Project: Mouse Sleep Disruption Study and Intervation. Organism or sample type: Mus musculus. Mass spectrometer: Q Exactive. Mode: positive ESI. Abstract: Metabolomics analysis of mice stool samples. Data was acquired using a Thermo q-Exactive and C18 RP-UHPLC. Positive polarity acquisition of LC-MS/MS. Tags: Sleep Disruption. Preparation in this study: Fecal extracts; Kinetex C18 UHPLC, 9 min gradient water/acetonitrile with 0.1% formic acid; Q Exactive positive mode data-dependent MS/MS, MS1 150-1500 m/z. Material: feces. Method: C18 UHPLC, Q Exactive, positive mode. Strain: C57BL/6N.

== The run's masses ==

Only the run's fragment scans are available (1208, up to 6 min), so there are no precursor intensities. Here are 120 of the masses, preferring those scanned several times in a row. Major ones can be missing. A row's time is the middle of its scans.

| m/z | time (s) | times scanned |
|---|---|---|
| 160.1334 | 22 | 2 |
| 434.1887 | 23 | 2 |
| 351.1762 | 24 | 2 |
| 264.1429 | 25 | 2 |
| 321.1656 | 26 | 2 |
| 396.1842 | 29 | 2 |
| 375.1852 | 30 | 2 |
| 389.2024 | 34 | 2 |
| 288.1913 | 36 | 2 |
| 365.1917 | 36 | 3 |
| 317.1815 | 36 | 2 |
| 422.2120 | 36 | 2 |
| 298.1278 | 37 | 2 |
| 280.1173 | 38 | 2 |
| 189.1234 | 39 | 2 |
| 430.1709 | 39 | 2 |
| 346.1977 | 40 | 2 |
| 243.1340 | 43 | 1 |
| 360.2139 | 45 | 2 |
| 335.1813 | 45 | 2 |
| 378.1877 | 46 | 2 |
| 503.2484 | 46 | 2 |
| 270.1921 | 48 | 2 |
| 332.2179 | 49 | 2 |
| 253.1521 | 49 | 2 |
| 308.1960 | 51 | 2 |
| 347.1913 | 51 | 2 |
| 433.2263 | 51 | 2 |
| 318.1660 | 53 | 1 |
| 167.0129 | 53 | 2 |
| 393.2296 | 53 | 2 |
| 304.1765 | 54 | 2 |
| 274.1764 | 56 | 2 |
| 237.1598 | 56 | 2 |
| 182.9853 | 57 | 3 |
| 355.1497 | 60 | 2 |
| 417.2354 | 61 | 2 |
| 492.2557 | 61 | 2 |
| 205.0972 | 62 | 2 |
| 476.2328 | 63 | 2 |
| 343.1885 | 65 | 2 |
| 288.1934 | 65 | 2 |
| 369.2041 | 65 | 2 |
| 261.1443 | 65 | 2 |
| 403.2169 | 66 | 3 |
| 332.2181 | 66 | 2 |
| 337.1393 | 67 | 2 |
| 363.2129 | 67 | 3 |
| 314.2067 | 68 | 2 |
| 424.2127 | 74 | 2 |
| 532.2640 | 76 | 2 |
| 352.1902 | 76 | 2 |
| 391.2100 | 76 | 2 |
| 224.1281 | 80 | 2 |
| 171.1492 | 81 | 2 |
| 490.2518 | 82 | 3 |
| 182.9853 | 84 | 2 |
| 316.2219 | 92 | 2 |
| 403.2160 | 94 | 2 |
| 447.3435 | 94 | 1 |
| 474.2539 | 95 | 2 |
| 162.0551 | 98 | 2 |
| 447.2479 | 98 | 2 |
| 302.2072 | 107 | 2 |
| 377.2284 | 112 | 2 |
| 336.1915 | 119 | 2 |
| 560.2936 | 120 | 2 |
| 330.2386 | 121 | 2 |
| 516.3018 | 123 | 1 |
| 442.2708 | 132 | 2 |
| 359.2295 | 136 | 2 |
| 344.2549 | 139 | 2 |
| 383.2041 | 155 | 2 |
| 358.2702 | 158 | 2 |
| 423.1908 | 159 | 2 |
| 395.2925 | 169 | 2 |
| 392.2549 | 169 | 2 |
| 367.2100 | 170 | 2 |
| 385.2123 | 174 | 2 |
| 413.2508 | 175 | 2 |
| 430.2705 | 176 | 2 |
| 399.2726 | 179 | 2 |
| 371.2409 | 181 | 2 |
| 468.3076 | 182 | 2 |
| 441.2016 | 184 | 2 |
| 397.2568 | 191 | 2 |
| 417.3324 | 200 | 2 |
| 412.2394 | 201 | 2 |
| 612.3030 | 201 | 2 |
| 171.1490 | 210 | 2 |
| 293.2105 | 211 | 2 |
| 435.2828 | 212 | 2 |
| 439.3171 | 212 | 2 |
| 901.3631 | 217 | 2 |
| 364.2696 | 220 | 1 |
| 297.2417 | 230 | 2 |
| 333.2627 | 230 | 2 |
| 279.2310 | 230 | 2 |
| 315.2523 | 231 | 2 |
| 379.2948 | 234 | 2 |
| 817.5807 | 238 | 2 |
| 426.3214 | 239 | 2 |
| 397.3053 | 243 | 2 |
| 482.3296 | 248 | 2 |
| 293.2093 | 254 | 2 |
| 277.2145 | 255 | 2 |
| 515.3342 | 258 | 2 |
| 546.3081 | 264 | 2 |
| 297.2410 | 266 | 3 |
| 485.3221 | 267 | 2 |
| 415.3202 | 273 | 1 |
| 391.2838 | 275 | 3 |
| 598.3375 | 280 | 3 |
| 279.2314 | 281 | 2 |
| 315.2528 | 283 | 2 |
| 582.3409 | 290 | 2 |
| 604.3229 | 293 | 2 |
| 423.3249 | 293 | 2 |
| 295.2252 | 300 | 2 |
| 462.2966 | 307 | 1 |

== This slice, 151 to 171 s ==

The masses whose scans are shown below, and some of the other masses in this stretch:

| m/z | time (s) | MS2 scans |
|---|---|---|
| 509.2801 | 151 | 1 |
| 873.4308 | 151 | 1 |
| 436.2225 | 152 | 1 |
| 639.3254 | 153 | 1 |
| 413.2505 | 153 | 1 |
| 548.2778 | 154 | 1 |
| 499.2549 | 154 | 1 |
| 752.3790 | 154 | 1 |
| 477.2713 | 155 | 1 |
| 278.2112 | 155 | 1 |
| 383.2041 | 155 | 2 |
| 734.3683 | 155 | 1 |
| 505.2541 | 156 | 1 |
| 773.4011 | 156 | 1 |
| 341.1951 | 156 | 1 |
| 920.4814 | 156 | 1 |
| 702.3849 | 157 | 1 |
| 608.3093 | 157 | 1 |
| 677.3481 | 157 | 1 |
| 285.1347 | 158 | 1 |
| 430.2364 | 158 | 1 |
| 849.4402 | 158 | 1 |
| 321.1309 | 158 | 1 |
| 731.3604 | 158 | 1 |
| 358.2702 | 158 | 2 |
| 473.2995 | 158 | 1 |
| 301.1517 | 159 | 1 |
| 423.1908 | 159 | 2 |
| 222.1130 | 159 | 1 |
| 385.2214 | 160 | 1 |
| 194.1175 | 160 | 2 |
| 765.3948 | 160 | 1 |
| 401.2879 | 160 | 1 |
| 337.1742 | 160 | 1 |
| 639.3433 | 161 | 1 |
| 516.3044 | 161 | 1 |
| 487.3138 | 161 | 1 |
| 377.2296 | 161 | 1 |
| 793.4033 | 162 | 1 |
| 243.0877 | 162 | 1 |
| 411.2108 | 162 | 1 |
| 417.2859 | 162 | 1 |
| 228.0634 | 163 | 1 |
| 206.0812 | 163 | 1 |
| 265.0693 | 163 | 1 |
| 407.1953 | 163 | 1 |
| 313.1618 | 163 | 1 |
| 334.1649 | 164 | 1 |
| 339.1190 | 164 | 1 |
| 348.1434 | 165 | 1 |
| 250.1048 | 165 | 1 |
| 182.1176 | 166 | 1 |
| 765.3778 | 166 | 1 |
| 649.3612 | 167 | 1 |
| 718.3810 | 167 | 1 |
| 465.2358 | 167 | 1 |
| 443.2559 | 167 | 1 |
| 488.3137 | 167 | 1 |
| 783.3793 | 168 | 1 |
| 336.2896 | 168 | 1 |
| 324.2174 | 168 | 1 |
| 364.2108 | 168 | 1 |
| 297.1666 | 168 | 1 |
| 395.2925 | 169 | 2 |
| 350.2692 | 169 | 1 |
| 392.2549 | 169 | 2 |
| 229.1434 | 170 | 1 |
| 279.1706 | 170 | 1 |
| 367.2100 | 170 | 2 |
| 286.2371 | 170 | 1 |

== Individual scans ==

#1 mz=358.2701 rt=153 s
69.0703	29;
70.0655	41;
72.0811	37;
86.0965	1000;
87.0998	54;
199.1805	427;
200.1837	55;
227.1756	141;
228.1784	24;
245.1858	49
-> C18H36N3O4+; most likely C18H35N3O4 as [M+H]+. No structure assigned. Estimated probability 0.99.
Peak formulas, by exact mass: 70.0655: C4H8N+; 86.0965: C5H12N+; 199.1805: C11H23N2O+; 227.1756: C12H23N2O2+; 245.1858: C12H25N2O3+
Chance of each structure for C18H35N3O4 [M+H]+: 0.15 Leu-leu-leu, CC(C)CC(N)C(=O)NC(CC(C)C)C(=O)NC(CC(C)C)C(=O)O; 0.04 Ile-Ile-Ile, CCC(C)C(N)C(=O)NC(C(=O)NC(C(=O)O)C(C)CC)C(C)CC; 0.81 other

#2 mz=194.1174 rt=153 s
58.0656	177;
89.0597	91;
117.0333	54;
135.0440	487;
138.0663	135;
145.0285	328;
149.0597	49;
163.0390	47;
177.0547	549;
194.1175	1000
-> Tentative composition C11H16NO2+. Estimated probability 0.79.
Peak formulas, by exact mass: 58.0656: C3H8N+; 117.0333: C8H5O+; 135.0440: C8H7O2+ loss of C3H9N; 149.0597: C9H9O2+ loss of C2H7N; 194.1175: C11H16NO2+ precursor
Chance of each structure for C11H16NO2 [M]+: 0.16 (4-carboxyphenyl)methyl-trimethylazanium, C[N+](C)(C)Cc1ccc(C(=O)O)cc1; 0.84 other

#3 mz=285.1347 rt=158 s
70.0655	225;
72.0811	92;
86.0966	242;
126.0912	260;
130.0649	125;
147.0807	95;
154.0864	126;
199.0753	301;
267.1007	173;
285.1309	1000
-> Candidate ion formulas, none certain: C15H17N4O2+ 0.90; C14H22ClN2O2+ 0.09. Top candidate: [M+H]+ of C15H16N4O2. If C15H17N4O2+: peaks explained: 199.0753 C13H11O2+, 154.0864 C8H12NO2+, 147.0807 C10H11O+, 130.0649 C9H8N+, 126.0912 C7H12NO+, 86.0966 C5H12N+, 72.0811 C4H10N+, 70.0655 C4H8N+. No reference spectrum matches.

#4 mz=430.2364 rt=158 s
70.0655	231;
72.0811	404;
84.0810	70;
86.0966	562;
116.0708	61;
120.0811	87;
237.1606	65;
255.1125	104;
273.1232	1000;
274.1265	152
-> Tentative composition C23H32N3O5+. A better scan would help confirm this. Estimated probability 0.65.
Peak formulas, by exact mass: 70.0655: C4H8N+; 72.0811: C4H10N+; 84.0810: C5H10N+; 86.0966: C5H12N+; 116.0708: C5H10NO2+; 237.1606: C13H21N2O2+; 255.1125: C15H15N2O2+; 273.1232: C15H17N2O3+

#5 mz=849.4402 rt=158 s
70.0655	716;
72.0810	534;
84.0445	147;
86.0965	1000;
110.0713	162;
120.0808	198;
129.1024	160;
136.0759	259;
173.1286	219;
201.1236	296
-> Fragments with one fitting formula: 86.0965 C5H12N+, 84.0445 C4H6NO+, 72.0810 C4H10N+, 70.0655 C4H8N+. Possible markers: 86.0965 (leucine or isoleucine immonium), 70.0655 (proline immonium). No confident formula. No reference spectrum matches.

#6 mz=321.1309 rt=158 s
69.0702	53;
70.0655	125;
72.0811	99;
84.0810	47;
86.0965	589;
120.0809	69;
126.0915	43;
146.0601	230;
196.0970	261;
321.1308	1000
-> Fragments with one fitting formula: 86.0965 C5H12N+, 84.0810 C5H10N+, 72.0811 C4H10N+, 70.0655 C4H8N+, 69.0702 C5H9+. Possible markers: 86.0965 (leucine or isoleucine immonium), 70.0655 (proline immonium). No confident formula. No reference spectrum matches.

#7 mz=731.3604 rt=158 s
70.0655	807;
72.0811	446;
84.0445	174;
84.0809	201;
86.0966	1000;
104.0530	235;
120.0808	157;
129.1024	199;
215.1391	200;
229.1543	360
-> Fragments with one fitting formula: 86.0966 C5H12N+, 84.0809 C5H10N+, 84.0445 C4H6NO+, 72.0811 C4H10N+, 70.0655 C4H8N+. Possible markers: 86.0966 (leucine or isoleucine immonium), 84.0809 (lysine or pipecolate immonium), 84.0445 (glutamate or glutamine fragment). No confident formula. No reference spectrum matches.

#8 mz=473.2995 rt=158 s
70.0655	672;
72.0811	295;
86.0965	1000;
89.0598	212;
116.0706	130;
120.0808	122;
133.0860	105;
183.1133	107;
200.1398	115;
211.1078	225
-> C22H41N4O7+; most likely C22H40N4O7 as [M+H]+. No structure assigned. Estimated probability 0.94.
Peak formulas, by exact mass: 70.0655: C4H8N+; 72.0811: C4H10N+; 86.0965: C5H12N+; 89.0598: C4H9O2+; 116.0706: C5H10NO2+; 133.0860: C6H13O3+; 183.1133: C9H15N2O2+; 200.1398: C9H18N3O2+; 211.1078: C10H15N2O3+

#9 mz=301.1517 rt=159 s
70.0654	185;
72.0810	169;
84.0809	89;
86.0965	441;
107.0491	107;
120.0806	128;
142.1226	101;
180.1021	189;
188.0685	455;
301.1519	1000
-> Fragments with one fitting formula: 86.0965 C5H12N+, 84.0809 C5H10N+, 72.0810 C4H10N+, 70.0654 C4H8N+. Possible markers: 86.0965 (leucine or isoleucine immonium), 84.0809 (lysine or pipecolate immonium), 70.0654 (proline immonium). No confident formula. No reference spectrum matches.

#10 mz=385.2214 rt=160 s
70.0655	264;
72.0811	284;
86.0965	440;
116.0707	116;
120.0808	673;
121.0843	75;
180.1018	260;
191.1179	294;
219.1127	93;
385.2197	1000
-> Fragments with one fitting formula: 116.0707 C5H10NO2+, 86.0965 C5H12N+, 72.0811 C4H10N+, 70.0655 C4H8N+. Possible markers: 86.0965 (leucine or isoleucine immonium), 70.0655 (proline immonium). Candidate ion formulas, none certain: C21H29N4O3+ 0.15. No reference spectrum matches.

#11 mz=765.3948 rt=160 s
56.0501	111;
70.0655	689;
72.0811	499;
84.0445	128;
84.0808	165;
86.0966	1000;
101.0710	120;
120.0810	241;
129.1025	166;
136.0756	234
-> Fragments with one fitting formula: 101.0710 C4H9N2O+, 86.0966 C5H12N+, 84.0808 C5H10N+, 84.0445 C4H6NO+, 72.0811 C4H10N+, 70.0655 C4H8N+, 56.0501 C3H6N+. Possible markers: 86.0966 (leucine or isoleucine immonium), 84.0808 (lysine or pipecolate immonium), 70.0655 (proline immonium). No confident formula. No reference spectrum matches.

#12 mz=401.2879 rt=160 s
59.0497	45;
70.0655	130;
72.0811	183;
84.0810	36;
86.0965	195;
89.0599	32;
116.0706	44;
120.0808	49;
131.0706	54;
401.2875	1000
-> Fragments with one fitting formula: 116.0706 C5H10NO2+, 89.0599 C4H9O2+, 86.0965 C5H12N+, 84.0810 C5H10N+, 72.0811 C4H10N+, 70.0655 C4H8N+, 59.0497 C3H7O+. Possible markers: 89.0599 (polyethylene glycol unit), 86.0965 (leucine or isoleucine immonium), 84.0810 (lysine or pipecolate immonium). No confident formula. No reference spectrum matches.

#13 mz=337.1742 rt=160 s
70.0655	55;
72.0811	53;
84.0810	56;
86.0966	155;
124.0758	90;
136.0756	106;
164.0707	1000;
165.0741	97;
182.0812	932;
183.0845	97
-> C17H25N2O5+; most likely C17H24N2O5 as [M+H]+. No structure assigned. A better scan would help confirm this. Estimated probability 0.78.
Peak formulas, by exact mass: 70.0655: C4H8N+; 72.0811: C4H10N+; 84.0810: C5H10N+; 86.0966: C5H12N+; 124.0758: C7H10NO+; 136.0756: C8H10NO+; 164.0707: C9H10NO2+; 182.0812: C9H12NO3+

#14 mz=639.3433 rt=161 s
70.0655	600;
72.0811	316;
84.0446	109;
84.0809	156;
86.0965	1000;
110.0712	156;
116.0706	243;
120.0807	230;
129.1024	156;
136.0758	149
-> Fragments with one fitting formula: 116.0706 C5H10NO2+, 86.0965 C5H12N+, 84.0809 C5H10N+, 84.0446 C4H6NO+, 72.0811 C4H10N+, 70.0655 C4H8N+. Possible markers: 86.0965 (leucine or isoleucine immonium), 84.0809 (lysine or pipecolate immonium), 70.0655 (proline immonium). No confident formula. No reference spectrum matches.

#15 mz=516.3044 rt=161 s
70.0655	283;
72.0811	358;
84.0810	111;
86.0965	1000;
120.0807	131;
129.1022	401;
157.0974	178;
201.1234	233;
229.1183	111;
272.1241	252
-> C23H42N5O8+; most likely C23H41N5O8 as [M+H]+. No structure assigned. Estimated probability 0.84.
Peak formulas, by exact mass: 70.0655: C4H8N+; 72.0811: C4H10N+; 84.0810: C5H10N+; 86.0965: C5H12N+; 157.0974: C7H13N2O2+; 201.1234: C9H17N2O3+; 229.1183: C10H17N2O4+; 272.1241: C11H18N3O5+

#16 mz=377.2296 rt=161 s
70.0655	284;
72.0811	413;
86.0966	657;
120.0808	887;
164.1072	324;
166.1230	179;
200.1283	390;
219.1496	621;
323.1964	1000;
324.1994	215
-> C17H33N2O7+; most likely C17H32N2O7 as [M+H]+. No structure assigned. A better scan would help confirm this. Estimated probability 0.80.
Peak formulas, by exact mass: 70.0655: C4H8N+; 72.0811: C4H10N+; 86.0966: C5H12N+; 164.1072: C10H14NO+; 166.1230: C10H16NO+; 200.1283: C10H18NO3+; 323.1964: C17H27N2O4+ loss of 3 H2O

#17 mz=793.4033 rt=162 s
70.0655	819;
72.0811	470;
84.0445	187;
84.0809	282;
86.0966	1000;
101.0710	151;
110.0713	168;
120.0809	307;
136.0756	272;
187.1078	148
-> Fragments with one fitting formula: 101.0710 C4H9N2O+, 86.0966 C5H12N+, 84.0809 C5H10N+, 84.0445 C4H6NO+, 72.0811 C4H10N+, 70.0655 C4H8N+. Possible markers: 86.0966 (leucine or isoleucine immonium), 84.0809 (lysine or pipecolate immonium), 84.0445 (glutamate or glutamine fragment). No confident formula. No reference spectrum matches.

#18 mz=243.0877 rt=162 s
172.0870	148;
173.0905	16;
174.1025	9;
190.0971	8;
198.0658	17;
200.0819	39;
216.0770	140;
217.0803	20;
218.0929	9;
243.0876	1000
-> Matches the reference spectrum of lumichrome. Formula C12H10N4O2, ion [M+H]+, structure c1(=O)[nH]c(=O)[nH]c2nc3cc(C)c(C)cc3nc12.
Peak formulas, by exact mass: 172.0870: C10H10N3+ loss of C2HNO2; 198.0658: C11H8N3O+ loss of CH3NO; 200.0819: C11H10N3O+ loss of HNCO; 216.0770: C11H10N3O2+ loss of HCN; 243.0876: C12H11N4O2+ precursor

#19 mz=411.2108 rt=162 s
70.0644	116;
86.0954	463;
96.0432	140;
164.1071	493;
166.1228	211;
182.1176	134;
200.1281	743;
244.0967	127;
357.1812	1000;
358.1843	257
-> C20H31N2O7+; most likely C20H30N2O7 as [M+H]+. No structure assigned. A better scan would help confirm this. Estimated probability 0.85.
Peak formulas, by exact mass: 70.0644: C4H8N+; 86.0954: C5H12N+; 96.0432: C5H6NO+; 164.1071: C10H14NO+; 166.1228: C10H16NO+; 182.1176: C10H16NO2+; 200.1281: C10H18NO3+; 357.1812: C20H25N2O4+ loss of 3 H2O

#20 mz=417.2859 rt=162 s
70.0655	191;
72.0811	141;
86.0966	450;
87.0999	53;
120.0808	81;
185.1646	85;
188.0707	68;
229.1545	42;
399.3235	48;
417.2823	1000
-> Fragments with one fitting formula: 86.0966 C5H12N+, 72.0811 C4H10N+, 70.0655 C4H8N+. Possible markers: 86.0966 (leucine or isoleucine immonium), 70.0655 (proline immonium). No confident formula. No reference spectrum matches.

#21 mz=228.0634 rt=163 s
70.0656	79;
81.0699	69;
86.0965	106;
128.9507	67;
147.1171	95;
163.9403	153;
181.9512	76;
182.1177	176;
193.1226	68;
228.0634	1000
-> Likely iron adduct ion: FeC4H18N3O4+. A better scan would help confirm this. Estimated probability 0.75.

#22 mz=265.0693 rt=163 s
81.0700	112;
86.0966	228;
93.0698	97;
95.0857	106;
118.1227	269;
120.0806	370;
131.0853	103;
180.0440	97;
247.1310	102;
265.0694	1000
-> Comes out with scan 18, and together they fit one molecule, C12H10N4O2, as [M+H]+ there and [M+Na]+ here. That would make the ion C12H10N4NaO2+.

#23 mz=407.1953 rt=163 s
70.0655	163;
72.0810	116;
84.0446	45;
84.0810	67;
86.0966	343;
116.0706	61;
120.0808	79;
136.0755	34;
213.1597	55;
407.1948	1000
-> Fragments with one fitting formula: 116.0706 C5H10NO2+, 86.0966 C5H12N+, 84.0810 C5H10N+, 84.0446 C4H6NO+, 72.0810 C4H10N+, 70.0655 C4H8N+. Possible markers: 86.0966 (leucine or isoleucine immonium), 84.0810 (lysine or pipecolate immonium), 70.0655 (proline immonium). Candidate ion formulas, none certain: C24H27N2O4+ 0.37. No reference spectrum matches.

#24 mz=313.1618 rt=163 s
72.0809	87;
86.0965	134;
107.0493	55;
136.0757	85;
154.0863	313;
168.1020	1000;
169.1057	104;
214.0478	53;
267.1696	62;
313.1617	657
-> Fragments with one fitting formula: 86.0965 C5H12N+, 72.0809 C4H10N+. No confident formula. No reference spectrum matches.

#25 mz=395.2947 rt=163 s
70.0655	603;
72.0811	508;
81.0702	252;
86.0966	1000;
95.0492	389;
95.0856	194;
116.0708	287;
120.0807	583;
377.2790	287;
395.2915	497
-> Fragments with one fitting formula: 116.0708 C5H10NO2+, 95.0856 C7H11+, 86.0966 C5H12N+, 81.0702 C6H9+, 72.0811 C4H10N+, 70.0655 C4H8N+. Possible markers: 86.0966 (leucine or isoleucine immonium), 70.0655 (proline immonium). No confident formula. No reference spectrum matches.

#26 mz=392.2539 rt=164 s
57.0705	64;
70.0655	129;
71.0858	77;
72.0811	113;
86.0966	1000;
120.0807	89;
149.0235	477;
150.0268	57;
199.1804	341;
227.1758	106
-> [M+H]+ of C21H33N3O4; a weak lead is Leu-Leu-Phe, CC(C)CC(N)C(=O)NC(CC(C)C)C(=O)NC(Cc1ccccc1)C(=O)O or something close to it. Estimated probability 0.52.
Peak formulas, by exact mass: 57.0705: C4H9+; 70.0655: C4H8N+; 71.0858: C5H11+; 72.0811: C4H10N+; 86.0966: C5H12N+; 149.0235: C8H5O3+; 199.1804: C11H23N2O+; 227.1758: C12H23N2O2+
Chance of each structure for C21H33N3O4 [M+H]+: 0.23 Leu-Leu-Phe, CC(C)CC(N)C(=O)NC(CC(C)C)C(=O)NC(Cc1ccccc1)C(=O)O; 0.10 Leu-Ile-Phe, CCC(C)C(NC(=O)C(N)CC(C)C)C(=O)NC(Cc1ccccc1)C(=O)O; 0.06 Ile-Leu-Phe, CCC(C)C(N)C(=O)NC(CC(C)C)C(=O)NC(Cc1ccccc1)C(=O)O; 0.06 Ile-Ile-Phe, CCC(C)C(N)C(=O)NC(C(=O)NC(Cc1ccccc1)C(=O)O)C(C)CC; 0.55 other

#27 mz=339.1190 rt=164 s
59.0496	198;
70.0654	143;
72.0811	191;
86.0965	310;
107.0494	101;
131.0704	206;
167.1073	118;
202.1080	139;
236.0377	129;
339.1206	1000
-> Fragments with one fitting formula: 86.0965 C5H12N+, 72.0811 C4H10N+, 70.0654 C4H8N+, 59.0496 C3H7O+. Possible markers: 86.0965 (leucine or isoleucine immonium), 70.0654 (proline immonium). Candidate ion formulas, none certain: C15H19N2O7+ 0.28. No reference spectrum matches.

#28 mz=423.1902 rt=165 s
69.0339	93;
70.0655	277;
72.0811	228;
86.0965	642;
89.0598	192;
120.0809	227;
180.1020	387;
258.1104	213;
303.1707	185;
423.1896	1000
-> Fragments with one fitting formula: 89.0598 C4H9O2+, 86.0965 C5H12N+, 72.0811 C4H10N+, 70.0655 C4H8N+. Possible markers: 89.0598 (polyethylene glycol unit), 86.0965 (leucine or isoleucine immonium), 70.0655 (proline immonium). Candidate ion formulas, none certain: C24H27N2O5+ 0.14. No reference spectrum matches.

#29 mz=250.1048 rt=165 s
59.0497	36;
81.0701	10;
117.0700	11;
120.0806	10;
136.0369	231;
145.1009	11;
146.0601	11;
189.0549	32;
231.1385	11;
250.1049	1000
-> C11H17NNaO4+; most likely C11H17NO4 as [M+Na]+. No structure assigned. Estimated probability 0.88.
Peak formulas, by exact mass: 59.0497: C3H7O+; 81.0701: C6H9+; 117.0700: C9H9+; 136.0369: C5H7NNaO2+; 146.0601: C9H8NO+; 250.1049: C11H17NNaO4+ precursor

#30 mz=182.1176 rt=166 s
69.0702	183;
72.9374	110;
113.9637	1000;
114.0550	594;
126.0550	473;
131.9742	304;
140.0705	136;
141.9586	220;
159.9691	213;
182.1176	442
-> Tentative composition C10H16NO2+. A better scan would help confirm this. Much of the strong signal is not assigned to this ion.

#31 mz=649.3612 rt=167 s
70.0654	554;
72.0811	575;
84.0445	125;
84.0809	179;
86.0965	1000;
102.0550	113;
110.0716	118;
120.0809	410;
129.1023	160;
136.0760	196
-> Fragments with one fitting formula: 102.0550 C4H8NO2+, 86.0965 C5H12N+, 84.0809 C5H10N+, 84.0445 C4H6NO+, 72.0811 C4H10N+, 70.0654 C4H8N+. Possible markers: 86.0965 (leucine or isoleucine immonium), 84.0809 (lysine or pipecolate immonium), 70.0654 (proline immonium). No confident formula. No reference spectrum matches.

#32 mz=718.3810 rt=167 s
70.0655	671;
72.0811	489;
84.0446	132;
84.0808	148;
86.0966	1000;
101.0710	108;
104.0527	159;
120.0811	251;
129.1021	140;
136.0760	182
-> Fragments with one fitting formula: 101.0710 C4H9N2O+, 86.0966 C5H12N+, 84.0808 C5H10N+, 84.0446 C4H6NO+, 72.0811 C4H10N+, 70.0655 C4H8N+. Possible markers: 86.0966 (leucine or isoleucine immonium), 70.0655 (proline immonium). No confident formula. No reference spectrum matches.

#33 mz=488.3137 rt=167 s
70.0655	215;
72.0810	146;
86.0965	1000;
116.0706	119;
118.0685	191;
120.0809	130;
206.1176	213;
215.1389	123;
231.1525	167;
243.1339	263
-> Tentative composition C23H48NNaO6P+. This spectrum alone may not be enough to confirm it. Estimated probability 0.55.
Peak formulas, by exact mass: 70.0655: C4H8N+; 72.0810: C4H10N+; 86.0965: C5H12N+; 116.0706: C5H10NO2+; 206.1176: C12H16NO2+

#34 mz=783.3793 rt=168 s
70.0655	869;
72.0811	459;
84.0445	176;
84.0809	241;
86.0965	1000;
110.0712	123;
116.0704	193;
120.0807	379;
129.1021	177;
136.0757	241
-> Fragments with one fitting formula: 116.0704 C5H10NO2+, 86.0965 C5H12N+, 84.0809 C5H10N+, 84.0445 C4H6NO+, 72.0811 C4H10N+, 70.0655 C4H8N+. Possible markers: 86.0965 (leucine or isoleucine immonium), 84.0809 (lysine or pipecolate immonium), 84.0445 (glutamate or glutamine fragment). No confident formula. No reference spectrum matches.

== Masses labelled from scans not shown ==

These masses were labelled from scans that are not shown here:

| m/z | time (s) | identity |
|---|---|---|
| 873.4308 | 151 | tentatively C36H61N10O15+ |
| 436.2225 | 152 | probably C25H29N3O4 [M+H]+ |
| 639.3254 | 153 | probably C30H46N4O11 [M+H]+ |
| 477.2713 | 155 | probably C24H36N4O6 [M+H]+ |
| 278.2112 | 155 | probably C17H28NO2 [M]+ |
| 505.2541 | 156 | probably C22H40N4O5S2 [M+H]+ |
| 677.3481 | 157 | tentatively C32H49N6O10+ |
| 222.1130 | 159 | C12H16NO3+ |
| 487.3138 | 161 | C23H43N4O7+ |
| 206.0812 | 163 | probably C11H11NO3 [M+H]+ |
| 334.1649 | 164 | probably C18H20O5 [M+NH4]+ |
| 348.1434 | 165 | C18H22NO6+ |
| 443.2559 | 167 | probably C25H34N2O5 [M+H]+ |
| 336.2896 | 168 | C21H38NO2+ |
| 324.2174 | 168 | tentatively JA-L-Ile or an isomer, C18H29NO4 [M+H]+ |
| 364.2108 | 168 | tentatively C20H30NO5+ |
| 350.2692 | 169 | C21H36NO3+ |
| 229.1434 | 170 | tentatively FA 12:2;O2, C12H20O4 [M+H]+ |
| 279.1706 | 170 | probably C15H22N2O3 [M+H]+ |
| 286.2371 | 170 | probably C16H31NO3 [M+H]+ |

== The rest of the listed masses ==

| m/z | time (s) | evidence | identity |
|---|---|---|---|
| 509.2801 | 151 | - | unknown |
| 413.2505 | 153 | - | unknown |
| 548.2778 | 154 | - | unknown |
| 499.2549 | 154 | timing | probably [M+Na]+ of the molecule that gives 477.2713 (C24H36N4O6) |
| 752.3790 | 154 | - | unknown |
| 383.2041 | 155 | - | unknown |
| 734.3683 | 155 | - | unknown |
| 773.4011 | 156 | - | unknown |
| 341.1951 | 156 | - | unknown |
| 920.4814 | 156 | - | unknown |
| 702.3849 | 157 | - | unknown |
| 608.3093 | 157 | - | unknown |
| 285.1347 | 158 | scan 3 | unknown |
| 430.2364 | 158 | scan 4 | tentatively C23H32N3O5+ |
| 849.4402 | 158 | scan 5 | unknown |
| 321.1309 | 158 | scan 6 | unknown |
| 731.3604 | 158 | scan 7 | unknown |
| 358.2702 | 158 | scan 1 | probably C18H35N3O4 [M+H]+ |
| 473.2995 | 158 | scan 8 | probably C22H40N4O7 [M+H]+ |
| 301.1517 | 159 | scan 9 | unknown |
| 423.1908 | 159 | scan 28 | unknown |
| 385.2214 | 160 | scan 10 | unknown |
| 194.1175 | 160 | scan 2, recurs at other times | tentatively C11H16NO2+ (perhaps background, or a peak's tail) |
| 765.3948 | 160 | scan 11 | unknown |
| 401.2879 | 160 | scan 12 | unknown |
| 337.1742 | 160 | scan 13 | probably C17H24N2O5 [M+H]+ |
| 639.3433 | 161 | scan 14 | unknown |
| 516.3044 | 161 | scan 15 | probably C23H41N5O8 [M+H]+ |
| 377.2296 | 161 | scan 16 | probably C17H32N2O7 [M+H]+ |
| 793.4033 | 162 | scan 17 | unknown |
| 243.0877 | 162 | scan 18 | putatively lumichrome, C12H10N4O2 [M+H]+ |
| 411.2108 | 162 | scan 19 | probably C20H30N2O7 [M+H]+ |
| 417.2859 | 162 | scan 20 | unknown |
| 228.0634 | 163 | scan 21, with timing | probably [M+Na]+ of the molecule that gives 206.0812 (C11H11NO3) |
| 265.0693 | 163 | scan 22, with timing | probably [M+Na]+ of the molecule that gives 243.0877 (putatively lumichrome) |
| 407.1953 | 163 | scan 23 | unknown |
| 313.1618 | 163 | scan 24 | unknown |
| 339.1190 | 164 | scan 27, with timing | probably [M+Na]+ of the molecule that gives 334.1649 (C18H20O5) |
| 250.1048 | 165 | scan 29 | probably C11H17NO4 [M+Na]+ |
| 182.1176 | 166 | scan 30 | tentatively C10H16NO2+ (the spectrum may be mixed) |
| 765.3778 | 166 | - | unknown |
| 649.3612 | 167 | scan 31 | unknown |
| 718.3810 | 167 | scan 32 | unknown |
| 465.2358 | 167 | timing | probably [M+Na]+ of the molecule that gives 443.2559 (C25H34N2O5) |
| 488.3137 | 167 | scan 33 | tentatively C23H48NNaO6P+ |
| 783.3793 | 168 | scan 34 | unknown |
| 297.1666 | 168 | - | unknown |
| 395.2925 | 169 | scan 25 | unknown |
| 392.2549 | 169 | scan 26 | tentatively Leu-Leu-Phe or an isomer, C21H33N3O4 [M+H]+ |
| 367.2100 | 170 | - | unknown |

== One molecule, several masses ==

- At 155 s, 2 masses probably come from one molecule, C24H36N4O6: 477.2713 [M+H]+ and 499.2549 [M+Na]+.
- At 162 s, 2 masses probably come from one molecule, putatively lumichrome (C12H10N4O2): 243.0877 [M+H]+ and 265.0693 [M+Na]+.
- At 163 s, 2 masses probably come from one molecule, C11H11NO3: 206.0812 [M+H]+ and 228.0634 [M+Na]+.
- At 164 s, 2 masses probably come from one molecule, C18H20O5: 334.1649 [M+NH4]+ and 339.1190 [M+Na]+.
- At 167 s, 2 masses probably come from one molecule, C25H34N2O5: 443.2559 [M+H]+ and 465.2358 [M+Na]+.